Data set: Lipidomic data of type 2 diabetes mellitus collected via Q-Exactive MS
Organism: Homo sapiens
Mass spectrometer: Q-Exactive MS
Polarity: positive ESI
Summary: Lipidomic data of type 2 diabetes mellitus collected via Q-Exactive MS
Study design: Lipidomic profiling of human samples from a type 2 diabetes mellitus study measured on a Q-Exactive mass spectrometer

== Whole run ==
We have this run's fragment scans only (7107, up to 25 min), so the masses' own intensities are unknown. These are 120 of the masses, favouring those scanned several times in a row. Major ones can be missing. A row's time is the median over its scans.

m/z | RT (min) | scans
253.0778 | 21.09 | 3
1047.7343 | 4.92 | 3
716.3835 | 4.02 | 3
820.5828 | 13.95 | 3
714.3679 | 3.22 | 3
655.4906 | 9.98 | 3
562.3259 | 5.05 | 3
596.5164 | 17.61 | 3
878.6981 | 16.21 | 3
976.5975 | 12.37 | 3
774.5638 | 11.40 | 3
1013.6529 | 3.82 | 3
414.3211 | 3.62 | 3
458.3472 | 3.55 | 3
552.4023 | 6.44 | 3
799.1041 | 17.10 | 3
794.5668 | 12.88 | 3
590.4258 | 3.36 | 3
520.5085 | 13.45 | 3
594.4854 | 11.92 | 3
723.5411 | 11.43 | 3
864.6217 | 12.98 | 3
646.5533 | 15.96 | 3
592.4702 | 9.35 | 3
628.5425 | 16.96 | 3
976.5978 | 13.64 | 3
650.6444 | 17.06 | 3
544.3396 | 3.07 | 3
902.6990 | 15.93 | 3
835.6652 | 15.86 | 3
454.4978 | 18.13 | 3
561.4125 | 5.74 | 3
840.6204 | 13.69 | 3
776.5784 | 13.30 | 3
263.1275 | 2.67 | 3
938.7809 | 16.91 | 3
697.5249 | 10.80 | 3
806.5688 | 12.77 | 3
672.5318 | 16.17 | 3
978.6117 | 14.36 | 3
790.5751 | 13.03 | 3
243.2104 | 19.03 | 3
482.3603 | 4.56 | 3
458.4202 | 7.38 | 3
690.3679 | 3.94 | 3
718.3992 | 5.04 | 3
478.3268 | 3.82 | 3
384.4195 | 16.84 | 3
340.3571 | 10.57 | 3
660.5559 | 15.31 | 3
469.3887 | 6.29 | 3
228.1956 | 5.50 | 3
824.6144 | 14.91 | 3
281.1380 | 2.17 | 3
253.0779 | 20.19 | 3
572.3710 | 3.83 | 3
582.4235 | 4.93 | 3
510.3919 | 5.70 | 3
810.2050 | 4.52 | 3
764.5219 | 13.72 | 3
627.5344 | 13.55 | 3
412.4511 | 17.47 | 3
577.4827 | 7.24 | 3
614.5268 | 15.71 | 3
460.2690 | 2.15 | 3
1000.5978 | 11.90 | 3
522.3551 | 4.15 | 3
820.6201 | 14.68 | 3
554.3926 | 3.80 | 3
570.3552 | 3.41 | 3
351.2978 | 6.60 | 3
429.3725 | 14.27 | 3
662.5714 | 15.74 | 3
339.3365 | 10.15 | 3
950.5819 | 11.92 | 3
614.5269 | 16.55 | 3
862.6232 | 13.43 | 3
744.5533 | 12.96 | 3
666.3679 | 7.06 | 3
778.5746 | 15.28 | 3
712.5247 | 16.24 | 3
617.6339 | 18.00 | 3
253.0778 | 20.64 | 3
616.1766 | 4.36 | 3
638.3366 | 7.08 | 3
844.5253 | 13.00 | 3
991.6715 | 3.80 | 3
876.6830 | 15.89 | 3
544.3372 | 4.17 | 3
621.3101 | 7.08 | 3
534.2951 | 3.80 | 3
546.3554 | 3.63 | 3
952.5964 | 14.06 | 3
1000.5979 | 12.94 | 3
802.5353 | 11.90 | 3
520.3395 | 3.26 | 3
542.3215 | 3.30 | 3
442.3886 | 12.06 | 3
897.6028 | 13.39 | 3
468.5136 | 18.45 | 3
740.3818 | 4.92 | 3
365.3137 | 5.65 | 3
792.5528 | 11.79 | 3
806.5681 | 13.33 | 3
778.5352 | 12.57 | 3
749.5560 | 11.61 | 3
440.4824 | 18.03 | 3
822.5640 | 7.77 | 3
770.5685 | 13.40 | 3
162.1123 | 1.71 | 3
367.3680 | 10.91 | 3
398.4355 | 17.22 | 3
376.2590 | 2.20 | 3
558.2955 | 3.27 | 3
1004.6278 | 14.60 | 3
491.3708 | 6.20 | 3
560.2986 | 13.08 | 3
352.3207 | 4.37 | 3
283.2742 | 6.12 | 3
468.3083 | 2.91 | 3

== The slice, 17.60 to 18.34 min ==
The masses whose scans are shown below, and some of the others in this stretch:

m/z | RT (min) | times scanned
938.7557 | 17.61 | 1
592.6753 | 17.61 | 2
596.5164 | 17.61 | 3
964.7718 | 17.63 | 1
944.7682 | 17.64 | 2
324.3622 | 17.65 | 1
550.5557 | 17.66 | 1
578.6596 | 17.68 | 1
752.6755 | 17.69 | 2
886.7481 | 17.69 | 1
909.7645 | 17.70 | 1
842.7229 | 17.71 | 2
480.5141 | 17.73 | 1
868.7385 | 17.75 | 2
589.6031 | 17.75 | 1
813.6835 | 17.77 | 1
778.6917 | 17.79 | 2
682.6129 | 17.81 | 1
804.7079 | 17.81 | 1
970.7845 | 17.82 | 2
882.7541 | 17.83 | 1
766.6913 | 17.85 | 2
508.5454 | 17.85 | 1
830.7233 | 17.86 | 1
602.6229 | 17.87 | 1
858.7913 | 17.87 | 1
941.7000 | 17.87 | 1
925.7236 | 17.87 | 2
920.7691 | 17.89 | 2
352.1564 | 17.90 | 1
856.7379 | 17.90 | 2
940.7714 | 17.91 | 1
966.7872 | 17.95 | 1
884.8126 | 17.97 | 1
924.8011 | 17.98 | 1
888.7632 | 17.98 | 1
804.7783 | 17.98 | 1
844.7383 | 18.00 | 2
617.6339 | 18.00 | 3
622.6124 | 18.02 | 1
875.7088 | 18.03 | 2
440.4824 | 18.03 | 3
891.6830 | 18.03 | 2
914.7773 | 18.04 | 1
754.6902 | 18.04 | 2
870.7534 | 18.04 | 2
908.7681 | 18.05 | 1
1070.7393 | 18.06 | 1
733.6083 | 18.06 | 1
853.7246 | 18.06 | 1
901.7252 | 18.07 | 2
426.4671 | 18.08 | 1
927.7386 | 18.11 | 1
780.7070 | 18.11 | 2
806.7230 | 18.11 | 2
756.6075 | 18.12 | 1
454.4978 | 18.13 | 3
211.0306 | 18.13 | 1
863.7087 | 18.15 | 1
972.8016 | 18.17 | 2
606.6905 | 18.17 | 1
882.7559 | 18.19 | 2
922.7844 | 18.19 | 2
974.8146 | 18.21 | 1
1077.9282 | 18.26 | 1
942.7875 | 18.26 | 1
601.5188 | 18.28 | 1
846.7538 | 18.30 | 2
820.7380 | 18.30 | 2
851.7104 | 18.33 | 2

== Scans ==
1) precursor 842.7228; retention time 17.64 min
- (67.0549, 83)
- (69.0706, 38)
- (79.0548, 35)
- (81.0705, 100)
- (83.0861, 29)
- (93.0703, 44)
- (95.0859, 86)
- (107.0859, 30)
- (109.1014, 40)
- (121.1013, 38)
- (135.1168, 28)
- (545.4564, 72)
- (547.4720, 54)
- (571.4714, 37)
[M+NH4]+ of TG 50:5, C53H92O6 (rule-based lipid annotation). Only the total of carbons and double bonds is known.
Annotated peaks: 67.0549 C5H7+; 69.0706 C5H9+; 79.0548 C6H7+; 81.0705 C6H9+; 83.0861 C6H11+; 93.0703 C7H9+; 95.0859 C7H11+; 107.0859 C8H11+; 109.1014 C8H13+; 121.1013 C9H13+; 135.1168 C10H15+; 545.4564 C35H61O4+; 547.4720 C35H63O4+

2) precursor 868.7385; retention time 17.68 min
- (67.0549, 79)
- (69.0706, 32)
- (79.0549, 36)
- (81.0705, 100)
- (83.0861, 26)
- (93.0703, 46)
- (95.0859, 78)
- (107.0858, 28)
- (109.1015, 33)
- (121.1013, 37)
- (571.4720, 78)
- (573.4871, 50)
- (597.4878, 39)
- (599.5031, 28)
[M+NH4]+ of TG 52:6, C55H94O6 (rule-based lipid annotation).
Annotated peaks: 67.0549 C5H7+; 69.0706 C5H9+; 79.0549 C6H7+; 81.0705 C6H9+; 83.0861 C6H11+; 93.0703 C7H9+; 95.0859 C7H11+; 107.0858 C8H11+; 109.1015 C8H13+; 121.1013 C9H13+; 571.4720 C37H63O4+; 597.4878 C39H65O4+; 599.5031 C39H67O4+

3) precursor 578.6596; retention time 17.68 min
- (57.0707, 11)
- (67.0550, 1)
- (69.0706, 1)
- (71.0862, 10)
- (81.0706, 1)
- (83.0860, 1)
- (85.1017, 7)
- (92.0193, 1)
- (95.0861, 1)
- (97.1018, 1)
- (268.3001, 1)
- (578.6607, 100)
Ion formula C40H84N+; adduct and structure open. Confidence 0.99. Class: Organonitrogen compounds.
Annotated peaks: 57.0707 C4H9+; 69.0706 C5H9+; 71.0862 C5H11+; 83.0860 C6H11+; 85.1017 C6H13+; 97.1018 C7H13+; 268.3001 C18H38N+; 578.6607 precursor

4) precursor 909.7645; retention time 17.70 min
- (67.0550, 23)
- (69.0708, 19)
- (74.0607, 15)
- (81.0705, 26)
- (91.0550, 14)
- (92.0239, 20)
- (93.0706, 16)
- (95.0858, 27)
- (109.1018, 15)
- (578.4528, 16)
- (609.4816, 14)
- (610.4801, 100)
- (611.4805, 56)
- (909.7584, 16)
Ion formula C57H101N2O6+; adduct and structure open. Another ion of the same compound would help confirm this. Confidence 0.94.
Annotated peaks: 67.0550 C5H7+; 69.0708 C5H9+; 74.0607 C3H8NO+; 81.0705 C6H9+; 91.0550 C7H7+; 93.0706 C7H9+; 95.0858 C7H11+; 109.1018 C8H13+; 611.4805 C38H63N2O4+; 909.7584 precursor

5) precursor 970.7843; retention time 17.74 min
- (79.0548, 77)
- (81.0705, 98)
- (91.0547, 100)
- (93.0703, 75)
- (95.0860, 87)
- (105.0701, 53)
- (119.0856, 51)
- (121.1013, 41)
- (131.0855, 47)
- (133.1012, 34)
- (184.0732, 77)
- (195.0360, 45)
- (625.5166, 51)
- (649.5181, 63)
Formula only (level 4): ion C63H104NO6+; adduct uncertain.
Annotated peaks: 79.0548 C6H7+; 81.0705 C6H9+; 91.0547 C7H7+; 93.0703 C7H9+; 95.0860 C7H11+; 105.0701 C8H9+; 119.0856 C9H11+; 121.1013 C9H13+; 131.0855 C10H11+; 133.1012 C10H13+

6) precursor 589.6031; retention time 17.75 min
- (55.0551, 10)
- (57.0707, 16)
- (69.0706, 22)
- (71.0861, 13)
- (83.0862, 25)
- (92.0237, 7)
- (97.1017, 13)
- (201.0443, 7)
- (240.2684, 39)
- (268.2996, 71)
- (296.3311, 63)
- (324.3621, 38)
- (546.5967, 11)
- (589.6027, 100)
Low-mass fragments fit 97.1017 C7H13+, 83.0862 C6H11+, 71.0861 C5H11+. No confident formula. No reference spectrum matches.

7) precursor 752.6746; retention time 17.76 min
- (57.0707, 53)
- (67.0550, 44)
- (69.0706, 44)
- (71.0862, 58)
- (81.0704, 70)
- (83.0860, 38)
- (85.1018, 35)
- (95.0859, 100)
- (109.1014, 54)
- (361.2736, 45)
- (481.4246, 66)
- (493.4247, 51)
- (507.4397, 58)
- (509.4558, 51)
Lipid: TG 43:1 (C46H86O6, [M+NH4]+).
Annotated peaks: 57.0707 C4H9+; 67.0550 C5H7+; 69.0706 C5H9+; 71.0862 C5H11+; 81.0704 C6H9+; 83.0860 C6H11+; 85.1018 C6H13+; 95.0859 C7H11+; 109.1014 C8H13+; 361.2736 C23H37O3+

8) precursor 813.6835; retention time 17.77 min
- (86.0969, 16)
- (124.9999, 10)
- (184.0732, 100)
Level 3: SM 42:2;O2 | C47H93N2O6P | [M+H]+.
Annotated peaks: 86.0969 C5H12N+; 124.9999 C2H6O4P+; 184.0732 C5H15NO4P+

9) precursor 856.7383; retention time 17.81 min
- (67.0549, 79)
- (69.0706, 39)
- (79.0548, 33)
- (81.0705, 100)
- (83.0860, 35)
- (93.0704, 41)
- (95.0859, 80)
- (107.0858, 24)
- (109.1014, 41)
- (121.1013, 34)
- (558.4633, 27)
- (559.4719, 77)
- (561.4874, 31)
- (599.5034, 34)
Level 3: TG 51:5 | C54H94O6 | [M+NH4]+.
Annotated peaks: 67.0549 C5H7+; 69.0706 C5H9+; 79.0548 C6H7+; 81.0705 C6H9+; 83.0860 C6H11+; 93.0704 C7H9+; 95.0859 C7H11+; 107.0858 C8H11+; 109.1014 C8H13+; 121.1013 C9H13+; 559.4719 C36H63O4+; 561.4874 C36H65O4+; 599.5034 C39H67O4+

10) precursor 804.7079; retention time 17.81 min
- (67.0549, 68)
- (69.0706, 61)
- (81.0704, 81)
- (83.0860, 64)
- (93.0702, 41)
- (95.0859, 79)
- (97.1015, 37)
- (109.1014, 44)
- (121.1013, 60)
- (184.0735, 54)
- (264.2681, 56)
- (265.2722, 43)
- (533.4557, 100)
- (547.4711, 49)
Precursor ion composition C50H94NO6+; no structure assigned.
Annotated peaks: 67.0549 C5H7+; 69.0706 C5H9+; 81.0704 C6H9+; 83.0860 C6H11+; 93.0702 C7H9+; 95.0859 C7H11+; 97.1015 C7H13+; 109.1014 C8H13+; 121.1013 C9H13+

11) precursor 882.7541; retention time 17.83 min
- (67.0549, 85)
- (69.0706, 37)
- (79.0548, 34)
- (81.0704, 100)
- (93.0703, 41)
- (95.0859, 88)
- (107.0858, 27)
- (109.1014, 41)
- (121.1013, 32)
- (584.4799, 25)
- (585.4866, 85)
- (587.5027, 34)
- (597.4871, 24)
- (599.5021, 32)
Level 3: TG 53:6 | C56H96O6 | [M+NH4]+.
Annotated peaks: 67.0549 C5H7+; 69.0706 C5H9+; 79.0548 C6H7+; 81.0704 C6H9+; 93.0703 C7H9+; 95.0859 C7H11+; 107.0858 C8H11+; 109.1014 C8H13+; 121.1013 C9H13+; 584.4799 C38H64O4+•

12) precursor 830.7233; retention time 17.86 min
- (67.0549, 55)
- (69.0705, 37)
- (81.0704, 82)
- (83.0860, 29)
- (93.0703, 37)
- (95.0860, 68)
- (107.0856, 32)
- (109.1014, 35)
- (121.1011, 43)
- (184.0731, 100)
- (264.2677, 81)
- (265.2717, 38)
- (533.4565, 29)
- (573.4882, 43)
The ion is best explained as C52H96NO6+.
Annotated peaks: 67.0549 C5H7+; 69.0705 C5H9+; 81.0704 C6H9+; 83.0860 C6H11+; 93.0703 C7H9+; 95.0860 C7H11+; 107.0856 C8H11+; 109.1014 C8H13+; 121.1011 C9H13+; 533.4565 C34H61O4+; 573.4882 C37H65O4+

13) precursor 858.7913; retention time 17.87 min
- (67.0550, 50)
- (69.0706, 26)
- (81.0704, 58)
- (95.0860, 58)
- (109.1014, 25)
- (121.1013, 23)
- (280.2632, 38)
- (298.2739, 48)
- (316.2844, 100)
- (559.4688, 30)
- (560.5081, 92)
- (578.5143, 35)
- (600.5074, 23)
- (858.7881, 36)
Low-mass fragments fit 121.1013 C9H13+, 109.1014 C8H13+, 95.0860 C7H11+, 81.0704 C6H9+, 69.0706 C5H9+. No confident formula. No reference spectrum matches.

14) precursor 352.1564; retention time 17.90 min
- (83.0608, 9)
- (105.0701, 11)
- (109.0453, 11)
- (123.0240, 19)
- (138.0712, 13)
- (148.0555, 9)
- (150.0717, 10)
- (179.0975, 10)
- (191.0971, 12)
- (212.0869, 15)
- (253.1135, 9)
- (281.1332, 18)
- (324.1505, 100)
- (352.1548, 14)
Low-mass fragments fit 105.0701 C8H9+, 83.0608 C4H7N2+. No confident formula. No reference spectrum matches.

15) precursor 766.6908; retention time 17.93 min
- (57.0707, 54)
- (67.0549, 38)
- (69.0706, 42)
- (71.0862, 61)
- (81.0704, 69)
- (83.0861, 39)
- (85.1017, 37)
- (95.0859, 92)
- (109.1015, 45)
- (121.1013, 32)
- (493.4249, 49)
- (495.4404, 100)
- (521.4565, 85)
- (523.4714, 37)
Lipid: TG 44:1 (C47H88O6, [M+NH4]+). Sum composition; the individual chains are not resolved.
Annotated peaks: 57.0707 C4H9+; 67.0549 C5H7+; 69.0706 C5H9+; 71.0862 C5H11+; 81.0704 C6H9+; 83.0861 C6H11+; 85.1017 C6H13+; 95.0859 C7H11+; 109.1015 C8H13+; 121.1013 C9H13+; 493.4249 C31H57O4+; 521.4565 C33H61O4+

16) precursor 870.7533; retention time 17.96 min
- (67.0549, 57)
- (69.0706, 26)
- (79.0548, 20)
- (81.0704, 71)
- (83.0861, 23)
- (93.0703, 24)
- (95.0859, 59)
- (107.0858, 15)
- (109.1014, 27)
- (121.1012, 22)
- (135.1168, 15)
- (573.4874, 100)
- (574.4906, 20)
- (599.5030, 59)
triacylglycerol; TG 52:5; C55H96O6; [M+NH4]+.
Annotated peaks: 67.0549 C5H7+; 69.0706 C5H9+; 79.0548 C6H7+; 81.0704 C6H9+; 83.0861 C6H11+; 93.0703 C7H9+; 95.0859 C7H11+; 107.0858 C8H11+; 109.1014 C8H13+; 121.1012 C9H13+; 135.1168 C10H15+

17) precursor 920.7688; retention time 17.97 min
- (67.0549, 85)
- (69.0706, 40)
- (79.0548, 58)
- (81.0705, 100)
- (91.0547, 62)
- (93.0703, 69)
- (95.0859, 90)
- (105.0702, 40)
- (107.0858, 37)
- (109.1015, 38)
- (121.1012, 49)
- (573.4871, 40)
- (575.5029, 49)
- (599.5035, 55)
triacylglycerol; TG 56:8; C59H98O6; [M+NH4]+. Only the total of carbons and double bonds is known.
Annotated peaks: 67.0549 C5H7+; 69.0706 C5H9+; 79.0548 C6H7+; 81.0705 C6H9+; 91.0547 C7H7+; 93.0703 C7H9+; 95.0859 C7H11+; 105.0702 C8H9+; 107.0858 C8H11+; 109.1015 C8H13+; 121.1012 C9H13+; 599.5035 C39H67O4+

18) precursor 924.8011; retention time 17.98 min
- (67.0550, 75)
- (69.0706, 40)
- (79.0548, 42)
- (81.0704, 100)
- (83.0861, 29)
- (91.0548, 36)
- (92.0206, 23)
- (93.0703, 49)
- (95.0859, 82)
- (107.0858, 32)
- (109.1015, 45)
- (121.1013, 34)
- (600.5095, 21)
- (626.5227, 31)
Ion formula C59H106NO6+; adduct and structure open. Confidence 0.90.
Annotated peaks: 67.0550 C5H7+; 69.0706 C5H9+; 79.0548 C6H7+; 81.0704 C6H9+; 83.0861 C6H11+; 91.0548 C7H7+; 93.0703 C7H9+; 95.0859 C7H11+; 107.0858 C8H11+; 109.1015 C8H13+; 121.1013 C9H13+

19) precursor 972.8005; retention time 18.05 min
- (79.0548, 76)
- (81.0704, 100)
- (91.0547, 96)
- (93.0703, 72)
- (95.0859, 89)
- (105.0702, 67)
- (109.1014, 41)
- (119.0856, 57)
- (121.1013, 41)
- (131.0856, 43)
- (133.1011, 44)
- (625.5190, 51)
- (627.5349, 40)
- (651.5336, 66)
triacylglycerol; TG 60:10; C63H102O6; [M+NH4]+.
Annotated peaks: 79.0548 C6H7+; 81.0704 C6H9+; 91.0547 C7H7+; 93.0703 C7H9+; 95.0859 C7H11+; 105.0702 C8H9+; 109.1014 C8H13+; 119.0856 C9H11+; 121.1013 C9H13+; 131.0856 C10H11+; 133.1011 C10H13+; 625.5190 C41H69O4+; 627.5349 C41H71O4+

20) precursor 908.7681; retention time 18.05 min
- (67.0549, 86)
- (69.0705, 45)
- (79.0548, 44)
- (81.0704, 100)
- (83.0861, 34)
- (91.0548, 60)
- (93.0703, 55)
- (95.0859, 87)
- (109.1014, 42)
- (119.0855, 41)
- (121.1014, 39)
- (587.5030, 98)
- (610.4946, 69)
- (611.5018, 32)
Ion formula C58H102NO6+; adduct and structure open. Confidence 1.00. Class: Glycerolipids.
Annotated peaks: 67.0549 C5H7+; 69.0705 C5H9+; 79.0548 C6H7+; 81.0704 C6H9+; 83.0861 C6H11+; 91.0548 C7H7+; 93.0703 C7H9+; 95.0859 C7H11+; 109.1014 C8H13+; 119.0855 C9H11+; 121.1014 C9H13+

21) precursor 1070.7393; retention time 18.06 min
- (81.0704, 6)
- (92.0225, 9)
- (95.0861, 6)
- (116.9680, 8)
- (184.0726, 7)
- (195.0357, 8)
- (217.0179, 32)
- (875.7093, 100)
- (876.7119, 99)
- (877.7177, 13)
Low-mass fragments fit 95.0861 C7H11+, 81.0704 C6H9+. No confident formula. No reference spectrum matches.

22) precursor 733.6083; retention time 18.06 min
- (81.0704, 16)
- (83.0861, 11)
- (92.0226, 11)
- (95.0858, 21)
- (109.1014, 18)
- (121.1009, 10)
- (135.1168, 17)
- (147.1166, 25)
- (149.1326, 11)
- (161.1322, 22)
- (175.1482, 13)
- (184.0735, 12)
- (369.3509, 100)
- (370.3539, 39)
Low-mass fragments fit 149.1326 C11H17+, 135.1168 C10H15+, 109.1014 C8H13+, 95.0858 C7H11+, 83.0861 C6H11+, 81.0704 C6H9+. No confident formula. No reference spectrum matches.

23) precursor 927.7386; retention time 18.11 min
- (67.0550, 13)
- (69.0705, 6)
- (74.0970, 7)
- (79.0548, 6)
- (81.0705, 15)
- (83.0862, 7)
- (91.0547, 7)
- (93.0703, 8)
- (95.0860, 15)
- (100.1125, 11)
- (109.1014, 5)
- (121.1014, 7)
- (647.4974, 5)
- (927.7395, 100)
Ion C59H100NaO6+, likely [M+Na]+ of C59H100O6; structure open. Confidence 0.93. Class: Glycerolipids.
Annotated peaks: 67.0550 C5H7+; 69.0705 C5H9+; 79.0548 C6H7+; 81.0705 C6H9+; 83.0862 C6H11+; 91.0547 C7H7+; 93.0703 C7H9+; 95.0860 C7H11+; 109.1014 C8H13+; 121.1014 C9H13+; 927.7395 precursor

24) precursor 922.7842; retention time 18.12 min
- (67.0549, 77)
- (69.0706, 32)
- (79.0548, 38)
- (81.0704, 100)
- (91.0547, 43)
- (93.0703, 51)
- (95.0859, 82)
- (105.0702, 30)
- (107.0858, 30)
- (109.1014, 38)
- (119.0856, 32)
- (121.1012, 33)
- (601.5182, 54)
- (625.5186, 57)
Level 3: TG 56:7 | C59H100O6 | [M+NH4]+.
Annotated peaks: 67.0549 C5H7+; 69.0706 C5H9+; 79.0548 C6H7+; 81.0704 C6H9+; 91.0547 C7H7+; 93.0703 C7H9+; 95.0859 C7H11+; 105.0702 C8H9+; 107.0858 C8H11+; 109.1014 C8H13+; 119.0856 C9H11+; 121.1012 C9H13+

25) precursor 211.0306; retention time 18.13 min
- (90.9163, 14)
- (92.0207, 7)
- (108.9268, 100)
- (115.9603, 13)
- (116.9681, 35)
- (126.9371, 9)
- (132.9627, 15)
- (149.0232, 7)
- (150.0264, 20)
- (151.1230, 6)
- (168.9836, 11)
Reads as inorganic or metal-containing ion. Confidence 0.80.

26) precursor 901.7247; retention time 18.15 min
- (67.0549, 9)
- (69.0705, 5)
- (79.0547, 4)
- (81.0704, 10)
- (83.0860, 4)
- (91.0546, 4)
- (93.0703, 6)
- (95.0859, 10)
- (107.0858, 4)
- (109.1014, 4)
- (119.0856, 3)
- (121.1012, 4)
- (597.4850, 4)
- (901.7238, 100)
Tentative composition C57H98NaO6+.
Annotated peaks: 67.0549 C5H7+; 69.0705 C5H9+; 79.0547 C6H7+; 81.0704 C6H9+; 83.0860 C6H11+; 91.0546 C7H7+; 93.0703 C7H9+; 95.0859 C7H11+; 107.0858 C8H11+; 109.1014 C8H13+; 119.0856 C9H11+; 121.1012 C9H13+; 597.4850 C37H66NaO4+; 901.7238 precursor

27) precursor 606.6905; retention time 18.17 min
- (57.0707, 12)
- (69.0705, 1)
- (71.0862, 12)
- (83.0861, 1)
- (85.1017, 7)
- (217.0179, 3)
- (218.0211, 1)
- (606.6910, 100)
Ion formula C42H88N+; adduct and structure open. Confidence 0.99.
Annotated peaks: 57.0707 C4H9+; 69.0705 C5H9+; 71.0862 C5H11+; 83.0861 C6H11+; 85.1017 C6H13+; 606.6910 precursor

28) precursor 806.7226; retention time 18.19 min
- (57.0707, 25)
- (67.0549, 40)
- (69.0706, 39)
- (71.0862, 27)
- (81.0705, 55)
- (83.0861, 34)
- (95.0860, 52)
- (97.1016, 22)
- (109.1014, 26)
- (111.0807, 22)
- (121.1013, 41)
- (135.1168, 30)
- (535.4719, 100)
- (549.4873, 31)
Level 3: TG 47:2 | C50H92O6 | [M+NH4]+. Sum composition; the individual chains are not resolved.
Annotated peaks: 57.0707 C4H9+; 67.0549 C5H7+; 69.0706 C5H9+; 71.0862 C5H11+; 81.0705 C6H9+; 83.0861 C6H11+; 95.0860 C7H11+; 97.1016 C7H13+; 109.1014 C8H13+; 111.0807 C7H11O+; 121.1013 C9H13+; 135.1168 C10H15+; 535.4719 C34H63O4+

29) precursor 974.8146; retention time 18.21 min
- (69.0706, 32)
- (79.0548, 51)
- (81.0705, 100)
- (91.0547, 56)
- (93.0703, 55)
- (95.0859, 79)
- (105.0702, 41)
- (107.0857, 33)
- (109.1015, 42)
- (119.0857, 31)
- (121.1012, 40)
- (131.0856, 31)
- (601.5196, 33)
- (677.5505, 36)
Level 3: TG 60:9 | C63H104O6 | [M+NH4]+.
Annotated peaks: 69.0706 C5H9+; 79.0548 C6H7+; 81.0705 C6H9+; 91.0547 C7H7+; 93.0703 C7H9+; 95.0859 C7H11+; 105.0702 C8H9+; 107.0857 C8H11+; 109.1015 C8H13+; 119.0857 C9H11+; 121.1012 C9H13+; 131.0856 C10H11+; 601.5196 C39H69O4+; 677.5505 C45H73O4+

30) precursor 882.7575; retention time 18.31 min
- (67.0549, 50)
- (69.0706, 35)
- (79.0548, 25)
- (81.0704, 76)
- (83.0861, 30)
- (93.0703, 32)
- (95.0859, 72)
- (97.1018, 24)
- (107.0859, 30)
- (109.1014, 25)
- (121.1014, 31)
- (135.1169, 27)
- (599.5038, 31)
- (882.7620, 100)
Ion C56H100NO6+, likely [M+NH4]+ of C56H96O6; structure open. Confidence 0.83.
Annotated peaks: 67.0549 C5H7+; 69.0706 C5H9+; 79.0548 C6H7+; 81.0704 C6H9+; 83.0861 C6H11+; 93.0703 C7H9+; 95.0859 C7H11+; 97.1018 C7H13+; 107.0859 C8H11+; 109.1014 C8H13+; 121.1014 C9H13+; 135.1169 C10H15+; 599.5038 C39H67O4+; 882.7620 precursor

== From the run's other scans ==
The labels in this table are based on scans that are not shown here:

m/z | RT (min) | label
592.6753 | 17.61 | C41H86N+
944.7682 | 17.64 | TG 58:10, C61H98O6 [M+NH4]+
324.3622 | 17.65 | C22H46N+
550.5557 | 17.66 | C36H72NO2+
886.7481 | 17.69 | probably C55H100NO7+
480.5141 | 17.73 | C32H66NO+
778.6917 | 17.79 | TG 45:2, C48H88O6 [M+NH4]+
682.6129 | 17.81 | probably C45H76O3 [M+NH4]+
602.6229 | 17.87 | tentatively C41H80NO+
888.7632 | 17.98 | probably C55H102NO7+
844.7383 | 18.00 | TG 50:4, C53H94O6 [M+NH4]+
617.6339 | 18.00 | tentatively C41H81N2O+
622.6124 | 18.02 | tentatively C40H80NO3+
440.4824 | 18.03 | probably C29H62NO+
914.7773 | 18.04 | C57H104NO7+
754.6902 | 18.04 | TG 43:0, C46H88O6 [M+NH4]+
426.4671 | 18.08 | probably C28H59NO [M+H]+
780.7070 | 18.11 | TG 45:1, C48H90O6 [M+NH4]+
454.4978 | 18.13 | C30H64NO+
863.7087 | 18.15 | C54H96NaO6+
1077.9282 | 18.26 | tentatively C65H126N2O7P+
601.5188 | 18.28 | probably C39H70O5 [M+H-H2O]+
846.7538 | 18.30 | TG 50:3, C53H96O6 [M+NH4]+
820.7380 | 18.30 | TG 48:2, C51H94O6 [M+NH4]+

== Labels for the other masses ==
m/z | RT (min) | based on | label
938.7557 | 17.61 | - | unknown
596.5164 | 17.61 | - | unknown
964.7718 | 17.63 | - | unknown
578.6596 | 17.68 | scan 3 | C40H84N+
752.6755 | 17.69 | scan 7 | TG 43:1, C46H86O6 [M+NH4]+
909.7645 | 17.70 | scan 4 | probably C57H101N2O6+
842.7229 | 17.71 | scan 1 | TG 50:5, C53H92O6 [M+NH4]+
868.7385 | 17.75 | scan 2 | TG 52:6, C55H94O6 [M+NH4]+
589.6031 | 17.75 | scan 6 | unknown
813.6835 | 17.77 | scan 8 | SM 42:2;O2, C47H93N2O6P [M+H]+
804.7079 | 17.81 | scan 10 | C50H94NO6+
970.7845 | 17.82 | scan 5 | C63H104NO6+
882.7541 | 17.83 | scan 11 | TG 53:6, C56H96O6 [M+NH4]+
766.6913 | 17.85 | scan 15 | TG 44:1, C47H88O6 [M+NH4]+
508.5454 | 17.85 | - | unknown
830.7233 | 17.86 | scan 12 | C52H96NO6+
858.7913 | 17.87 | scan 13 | unknown
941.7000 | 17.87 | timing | probably [M+K]+ of the molecule that gives 920.7691 (TG 56:8)
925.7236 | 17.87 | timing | probably [M+Na]+ of the molecule that gives 920.7691 (TG 56:8)
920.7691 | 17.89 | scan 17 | TG 56:8, C59H98O6 [M+NH4]+
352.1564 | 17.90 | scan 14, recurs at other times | unknown (perhaps background, or a peak's tail)
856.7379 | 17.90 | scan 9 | TG 51:5, C54H94O6 [M+NH4]+
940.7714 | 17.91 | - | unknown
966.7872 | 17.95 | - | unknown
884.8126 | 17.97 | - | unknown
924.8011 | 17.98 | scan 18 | C59H106NO6+
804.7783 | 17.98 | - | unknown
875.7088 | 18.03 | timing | probably [M+Na]+ of the molecule that gives 870.7534 (TG 52:5)
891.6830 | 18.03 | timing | probably [M+K]+ of the molecule that gives 870.7534 (TG 52:5)
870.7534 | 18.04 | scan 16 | TG 52:5, C55H96O6 [M+NH4]+
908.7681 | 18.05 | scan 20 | C58H102NO6+
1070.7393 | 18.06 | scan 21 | unknown
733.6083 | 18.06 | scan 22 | unknown
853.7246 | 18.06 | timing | probably [M+H]+ of the molecule that gives 870.7534 (TG 52:5)
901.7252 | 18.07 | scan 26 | tentatively C57H98NaO6+
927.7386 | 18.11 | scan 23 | probably C59H100O6 [M+Na]+
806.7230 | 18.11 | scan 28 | TG 47:2, C50H92O6 [M+NH4]+
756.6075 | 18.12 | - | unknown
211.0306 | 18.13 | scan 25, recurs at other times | probably an inorganic or metal-containing ion (perhaps background, or a peak's tail)
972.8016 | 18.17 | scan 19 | TG 60:10, C63H102O6 [M+NH4]+
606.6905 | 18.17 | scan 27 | C42H88N+
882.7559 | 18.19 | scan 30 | probably C56H96O6 [M+NH4]+
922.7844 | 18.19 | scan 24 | TG 56:7, C59H100O6 [M+NH4]+
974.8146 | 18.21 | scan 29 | TG 60:9, C63H104O6 [M+NH4]+
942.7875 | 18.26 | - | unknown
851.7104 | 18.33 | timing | probably [M+Na]+ of the molecule that gives 846.7538 (TG 50:3)

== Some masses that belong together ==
- At 17.89 min, 3 masses probably come from one molecule, TG 56:8 (C59H98O6): 920.7691 [M+NH4]+, 925.7236 [M+Na]+ and 941.7000 [M+K]+.
- At 18.04 min, 4 masses probably come from one molecule, TG 52:5 (C55H96O6): 870.7534 [M+NH4]+, 853.7246 [M+H]+, 875.7088 [M+Na]+ and 891.6830 [M+K]+.
- At 18.30 min, 2 masses probably come from one molecule, TG 50:3 (C53H96O6): 846.7538 [M+NH4]+ and 851.7104 [M+Na]+.